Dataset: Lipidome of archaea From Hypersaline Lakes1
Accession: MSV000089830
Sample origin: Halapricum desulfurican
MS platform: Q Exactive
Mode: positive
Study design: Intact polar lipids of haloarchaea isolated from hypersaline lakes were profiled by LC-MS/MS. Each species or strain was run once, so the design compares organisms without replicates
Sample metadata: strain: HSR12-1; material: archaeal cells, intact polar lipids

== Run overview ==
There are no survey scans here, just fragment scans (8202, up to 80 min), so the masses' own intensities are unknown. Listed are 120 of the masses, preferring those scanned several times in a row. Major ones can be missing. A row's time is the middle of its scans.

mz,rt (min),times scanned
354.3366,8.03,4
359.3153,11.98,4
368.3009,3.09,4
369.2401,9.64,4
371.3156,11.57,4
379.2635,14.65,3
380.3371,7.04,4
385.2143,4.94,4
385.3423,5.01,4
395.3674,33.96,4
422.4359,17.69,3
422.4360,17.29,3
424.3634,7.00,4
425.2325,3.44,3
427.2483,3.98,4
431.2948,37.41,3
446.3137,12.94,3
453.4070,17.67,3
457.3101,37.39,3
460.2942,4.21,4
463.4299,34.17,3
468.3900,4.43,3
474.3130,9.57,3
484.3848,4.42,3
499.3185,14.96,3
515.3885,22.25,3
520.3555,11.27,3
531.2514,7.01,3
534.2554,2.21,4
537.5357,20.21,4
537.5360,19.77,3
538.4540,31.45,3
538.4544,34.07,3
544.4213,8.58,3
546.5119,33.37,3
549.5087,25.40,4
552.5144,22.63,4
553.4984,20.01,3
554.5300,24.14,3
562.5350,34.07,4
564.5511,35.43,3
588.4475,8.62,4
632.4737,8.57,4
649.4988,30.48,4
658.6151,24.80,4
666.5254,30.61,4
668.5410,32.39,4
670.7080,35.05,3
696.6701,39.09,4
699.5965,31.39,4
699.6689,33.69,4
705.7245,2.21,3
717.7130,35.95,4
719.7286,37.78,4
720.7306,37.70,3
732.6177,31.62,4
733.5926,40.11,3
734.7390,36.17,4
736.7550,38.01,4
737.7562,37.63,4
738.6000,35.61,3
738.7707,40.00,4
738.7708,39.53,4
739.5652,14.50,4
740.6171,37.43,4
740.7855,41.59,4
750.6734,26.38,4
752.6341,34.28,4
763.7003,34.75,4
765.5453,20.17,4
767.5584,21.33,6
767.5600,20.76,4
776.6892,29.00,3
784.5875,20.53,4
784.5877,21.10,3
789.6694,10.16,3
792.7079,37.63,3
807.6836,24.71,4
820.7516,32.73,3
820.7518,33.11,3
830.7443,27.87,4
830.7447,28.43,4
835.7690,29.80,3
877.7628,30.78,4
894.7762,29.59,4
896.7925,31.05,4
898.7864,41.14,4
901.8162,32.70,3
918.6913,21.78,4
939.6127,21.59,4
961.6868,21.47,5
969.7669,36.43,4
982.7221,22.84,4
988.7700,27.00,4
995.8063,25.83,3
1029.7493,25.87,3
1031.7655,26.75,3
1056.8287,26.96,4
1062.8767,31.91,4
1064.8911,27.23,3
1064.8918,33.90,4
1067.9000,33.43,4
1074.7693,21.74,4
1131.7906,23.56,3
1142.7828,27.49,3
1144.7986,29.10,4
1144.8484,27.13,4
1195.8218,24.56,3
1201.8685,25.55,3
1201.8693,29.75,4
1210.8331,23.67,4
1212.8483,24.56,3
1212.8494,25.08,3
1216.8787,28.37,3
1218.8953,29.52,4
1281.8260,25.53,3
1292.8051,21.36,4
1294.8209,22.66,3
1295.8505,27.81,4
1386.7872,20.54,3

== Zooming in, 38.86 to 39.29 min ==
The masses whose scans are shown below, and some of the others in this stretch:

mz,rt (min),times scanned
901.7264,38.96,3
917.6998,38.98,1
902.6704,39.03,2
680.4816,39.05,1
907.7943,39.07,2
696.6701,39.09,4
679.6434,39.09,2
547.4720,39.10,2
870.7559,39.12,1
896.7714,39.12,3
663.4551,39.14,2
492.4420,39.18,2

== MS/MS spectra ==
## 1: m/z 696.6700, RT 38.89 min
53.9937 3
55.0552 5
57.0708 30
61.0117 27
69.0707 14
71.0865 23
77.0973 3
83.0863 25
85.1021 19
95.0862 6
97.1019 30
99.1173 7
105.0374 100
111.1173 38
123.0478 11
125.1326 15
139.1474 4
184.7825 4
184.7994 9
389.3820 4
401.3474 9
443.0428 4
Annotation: Fragments with one fitting formula: 125.1326 C9H17+, 111.1173 C8H15+, 99.1173 C7H15+, 97.1019 C7H13+, 95.0862 C7H11+, 85.1021 C6H13+, 83.0863 C6H11+, 69.0707 C5H9+.

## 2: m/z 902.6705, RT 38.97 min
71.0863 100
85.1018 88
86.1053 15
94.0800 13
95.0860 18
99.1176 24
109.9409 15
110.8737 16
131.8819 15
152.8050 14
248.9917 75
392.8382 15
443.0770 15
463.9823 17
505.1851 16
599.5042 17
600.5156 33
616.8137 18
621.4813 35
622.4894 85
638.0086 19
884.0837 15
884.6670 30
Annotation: Fragments with one fitting formula: 99.1176 C7H15+, 95.0860 C7H11+, 85.1018 C6H13+, 71.0863 C5H11+.

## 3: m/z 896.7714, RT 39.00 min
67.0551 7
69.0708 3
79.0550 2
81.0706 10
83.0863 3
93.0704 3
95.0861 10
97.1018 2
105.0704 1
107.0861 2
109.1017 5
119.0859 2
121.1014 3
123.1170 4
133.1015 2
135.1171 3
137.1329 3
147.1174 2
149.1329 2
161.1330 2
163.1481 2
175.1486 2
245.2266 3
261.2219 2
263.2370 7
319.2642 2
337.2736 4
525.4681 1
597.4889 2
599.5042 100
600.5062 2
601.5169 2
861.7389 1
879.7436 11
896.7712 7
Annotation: Lipid: TG 54:6 (C57H98O6, [M+NH4]+).
Fragment ions:
  m/z 67.0551 C5H7+
  m/z 81.0706 C6H9+
  m/z 95.0861 C7H11+
  m/z 109.1017 C8H13+
  m/z 123.1170 C9H15+
  m/z 896.7712 C57H102NO6+ (precursor)

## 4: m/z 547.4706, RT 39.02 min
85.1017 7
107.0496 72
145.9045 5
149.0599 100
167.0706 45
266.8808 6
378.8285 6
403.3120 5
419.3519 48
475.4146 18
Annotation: Composition C35H63O4+; not identified further. Likely class: Fatty Acyls.
Fragment ions:
  m/z 85.1017 C6H13+
  m/z 107.0496 C7H7O+
  m/z 149.0599 C9H9O2+
  m/z 167.0706 C9H11O3+

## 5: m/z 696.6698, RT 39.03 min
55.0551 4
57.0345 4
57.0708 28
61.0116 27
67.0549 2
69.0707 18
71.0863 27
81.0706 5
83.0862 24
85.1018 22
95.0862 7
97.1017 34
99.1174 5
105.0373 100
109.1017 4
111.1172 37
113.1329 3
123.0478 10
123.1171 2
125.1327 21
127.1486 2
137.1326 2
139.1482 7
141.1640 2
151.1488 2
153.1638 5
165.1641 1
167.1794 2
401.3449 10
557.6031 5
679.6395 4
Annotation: Fragments with one fitting formula: 125.1327 C9H17+, 111.1172 C8H15+, 99.1174 C7H15+, 97.1017 C7H13+, 95.0862 C7H11+, 85.1018 C6H13+, 83.0862 C6H11+, 81.0706 C6H9+, 71.0863 C5H11+.

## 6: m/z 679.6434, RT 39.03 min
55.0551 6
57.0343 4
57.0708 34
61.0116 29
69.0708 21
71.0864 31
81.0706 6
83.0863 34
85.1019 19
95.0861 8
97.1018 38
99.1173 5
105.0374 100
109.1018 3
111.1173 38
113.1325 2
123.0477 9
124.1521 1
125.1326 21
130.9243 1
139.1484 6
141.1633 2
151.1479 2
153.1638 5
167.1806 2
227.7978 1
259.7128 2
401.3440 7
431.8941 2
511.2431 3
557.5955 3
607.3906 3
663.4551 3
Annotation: Candidate ion formulas, none certain: C44H87O2S+, score 0.26. Fragments with one fitting formula: 139.1484 C10H19+, 111.1173 C8H15+, 99.1173 C7H15+, 97.1018 C7H13+, 95.0861 C7H11+, 85.1019 C6H13+, 83.0863 C6H11+, 81.0706 C6H9+.

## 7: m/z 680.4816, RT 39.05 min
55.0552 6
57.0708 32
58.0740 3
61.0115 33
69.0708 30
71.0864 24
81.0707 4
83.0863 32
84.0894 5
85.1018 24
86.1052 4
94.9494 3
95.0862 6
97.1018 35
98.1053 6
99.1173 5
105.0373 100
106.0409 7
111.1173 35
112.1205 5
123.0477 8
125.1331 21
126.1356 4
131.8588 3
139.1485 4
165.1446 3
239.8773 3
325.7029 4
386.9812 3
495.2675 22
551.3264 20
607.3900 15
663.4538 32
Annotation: Composition C42H67NO4P+; not identified further. Another ion of the same compound would help confirm this.
Fragment ions:
  m/z 55.0552 C4H7+
  m/z 57.0708 C4H9+
  m/z 69.0708 C5H9+
  m/z 71.0864 C5H11+
  m/z 81.0707 C6H9+
  m/z 83.0863 C6H11+
  m/z 85.1018 C6H13+
  m/z 95.0862 C7H11+
  m/z 97.1018 C7H13+
  m/z 99.1173 C7H15+
  m/z 111.1173 C8H15+
  m/z 125.1331 C9H17+
  m/z 495.2675 C30H40O4P+ (C12H27N lost)

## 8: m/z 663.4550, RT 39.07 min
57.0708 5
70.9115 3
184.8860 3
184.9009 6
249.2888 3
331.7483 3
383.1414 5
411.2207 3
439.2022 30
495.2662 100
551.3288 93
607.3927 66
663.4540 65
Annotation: Composition C42H64O4P+; not identified further.

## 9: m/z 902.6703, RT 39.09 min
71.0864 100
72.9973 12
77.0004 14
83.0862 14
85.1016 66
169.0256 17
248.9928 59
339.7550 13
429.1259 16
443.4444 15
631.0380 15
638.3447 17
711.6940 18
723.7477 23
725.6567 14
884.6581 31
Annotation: Likely formula C47H98O11P2 ([M+H]+, ion C47H99O11P2+). What was isolated is the M+1 isotope of that ion.

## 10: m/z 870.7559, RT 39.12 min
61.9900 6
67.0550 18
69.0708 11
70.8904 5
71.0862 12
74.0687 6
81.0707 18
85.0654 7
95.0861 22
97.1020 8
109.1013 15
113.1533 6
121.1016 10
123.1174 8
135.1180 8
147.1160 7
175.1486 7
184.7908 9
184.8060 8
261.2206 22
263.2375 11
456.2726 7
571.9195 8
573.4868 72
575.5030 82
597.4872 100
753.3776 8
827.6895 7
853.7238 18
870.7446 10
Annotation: Composition C55H100NO6+; not identified further.

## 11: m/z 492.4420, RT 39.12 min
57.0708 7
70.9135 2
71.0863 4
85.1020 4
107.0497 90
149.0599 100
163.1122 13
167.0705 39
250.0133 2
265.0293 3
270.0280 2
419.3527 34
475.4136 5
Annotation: Likely formula C31H54O3 ([M+NH4]+, ion C31H58NO3+). Likely class: Fatty Acyls.
Chance of each structure for C31H54O3 [M+NH4]+:
  octadecyl 3-(3-tert-butyl-4-hydroxyphenyl)propanoate, CCCCCCCCCCCCCCCCCCOC(=O)CCc1ccc(O)c(C(C)(C)C)c1: 0.62
  tetradecyl 3-(3,5-ditert-butyl-4-hydroxyphenyl)propanoate, CCCCCCCCCCCCCCOC(=O)CCc1cc(C(C)(C)C)c(O)c(C(C)(C)C)c1: 0.04
  something else: 0.34
Fragment ions:
  m/z 57.0708 C4H9+
  m/z 71.0863 C5H11+
  m/z 85.1020 C6H13+
  m/z 107.0497 C7H7O+
  m/z 149.0599 C9H9O2+
  m/z 163.1122 C11H15O+
  m/z 167.0705 C9H11O3+
  m/z 419.3527 C27H47O3+ (C4H11N lost)

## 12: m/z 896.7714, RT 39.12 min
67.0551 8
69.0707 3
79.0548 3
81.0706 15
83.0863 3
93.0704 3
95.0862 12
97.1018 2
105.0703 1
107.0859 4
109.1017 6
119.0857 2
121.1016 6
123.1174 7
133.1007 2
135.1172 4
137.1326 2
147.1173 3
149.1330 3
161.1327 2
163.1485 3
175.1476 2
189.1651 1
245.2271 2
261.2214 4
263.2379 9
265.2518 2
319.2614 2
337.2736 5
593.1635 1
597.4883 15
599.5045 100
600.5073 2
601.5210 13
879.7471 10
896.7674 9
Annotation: Level 3: TG 54:6 | C57H98O6 | [M+NH4]+.
Fragment ions:
  m/z 67.0551 C5H7+
  m/z 81.0706 C6H9+
  m/z 95.0862 C7H11+
  m/z 107.0859 C8H11+
  m/z 109.1017 C8H13+
  m/z 121.1016 C9H13+
  m/z 123.1174 C9H15+
  m/z 263.2379 C18H31O+
  m/z 599.5045 C39H67O4+
  m/z 601.5210 C39H69O4+
  m/z 879.7471 C57H99O6+ (NH3 lost)
  m/z 896.7674 C57H102NO6+ (precursor)

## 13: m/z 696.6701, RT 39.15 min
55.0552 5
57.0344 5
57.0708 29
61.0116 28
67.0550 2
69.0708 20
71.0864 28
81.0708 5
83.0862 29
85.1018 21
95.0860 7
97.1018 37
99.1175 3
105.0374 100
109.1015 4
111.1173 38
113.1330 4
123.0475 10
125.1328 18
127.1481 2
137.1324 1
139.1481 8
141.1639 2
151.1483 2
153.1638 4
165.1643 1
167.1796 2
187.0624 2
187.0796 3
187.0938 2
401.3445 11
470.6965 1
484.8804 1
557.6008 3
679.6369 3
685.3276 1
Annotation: Fragments with one fitting formula: 125.1328 C9H17+, 111.1173 C8H15+, 97.1018 C7H13+, 95.0860 C7H11+, 85.1018 C6H13+, 83.0862 C6H11+, 81.0708 C6H9+.

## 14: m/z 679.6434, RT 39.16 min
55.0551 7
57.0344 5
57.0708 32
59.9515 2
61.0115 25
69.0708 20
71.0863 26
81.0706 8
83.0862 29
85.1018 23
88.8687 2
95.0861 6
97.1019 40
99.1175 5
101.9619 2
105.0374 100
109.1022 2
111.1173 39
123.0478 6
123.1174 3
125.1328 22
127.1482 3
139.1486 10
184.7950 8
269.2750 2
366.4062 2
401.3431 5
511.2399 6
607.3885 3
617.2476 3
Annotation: Candidate ion formulas, none certain: C44H87O2S+, score 0.28. Fragments with one fitting formula: 139.1486 C10H19+, 125.1328 C9H17+, 111.1173 C8H15+, 99.1175 C7H15+, 97.1019 C7H13+, 95.0861 C7H11+, 85.1018 C6H13+, 83.0862 C6H11+, 81.0706 C6H9+, 71.0863 C5H11+.

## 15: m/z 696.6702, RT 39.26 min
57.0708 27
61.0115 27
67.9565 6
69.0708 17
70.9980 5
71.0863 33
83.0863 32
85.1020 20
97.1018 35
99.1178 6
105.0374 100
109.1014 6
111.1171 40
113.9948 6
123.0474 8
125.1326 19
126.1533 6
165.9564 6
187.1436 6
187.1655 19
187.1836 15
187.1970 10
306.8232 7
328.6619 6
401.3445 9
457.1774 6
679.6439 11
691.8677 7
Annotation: Candidate ion formulas, none certain: C44H90NO2S+, score 0.08. Fragments with one fitting formula: 125.1326 C9H17+, 111.1171 C8H15+, 109.1014 C8H13+, 99.1178 C7H15+, 97.1018 C7H13+, 85.1020 C6H13+, 83.0863 C6H11+, 71.0863 C5H11+.

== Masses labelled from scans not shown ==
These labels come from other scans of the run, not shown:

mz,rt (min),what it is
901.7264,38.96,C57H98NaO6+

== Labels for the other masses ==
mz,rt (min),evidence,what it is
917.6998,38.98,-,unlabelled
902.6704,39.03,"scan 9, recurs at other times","perhaps an isotope peak of C47H99O11P2+ (perhaps background, or a peak's tail)"
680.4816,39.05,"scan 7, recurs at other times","probably C42H67NO4P+ (perhaps background, or a peak's tail)"
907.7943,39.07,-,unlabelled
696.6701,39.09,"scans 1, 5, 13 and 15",unlabelled
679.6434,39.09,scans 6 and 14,unlabelled
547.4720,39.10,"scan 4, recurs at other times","C35H63O4+ (perhaps background, or a peak's tail)"
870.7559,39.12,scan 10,probably C55H100NO6+
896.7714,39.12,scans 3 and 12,"TG 54:6, C57H98O6 [M+NH4]+"
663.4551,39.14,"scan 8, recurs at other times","probably C42H64O4P+ (perhaps background, or a peak's tail)"
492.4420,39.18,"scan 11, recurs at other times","probably C31H54O3 [M+NH4]+ (perhaps background, or a peak's tail)"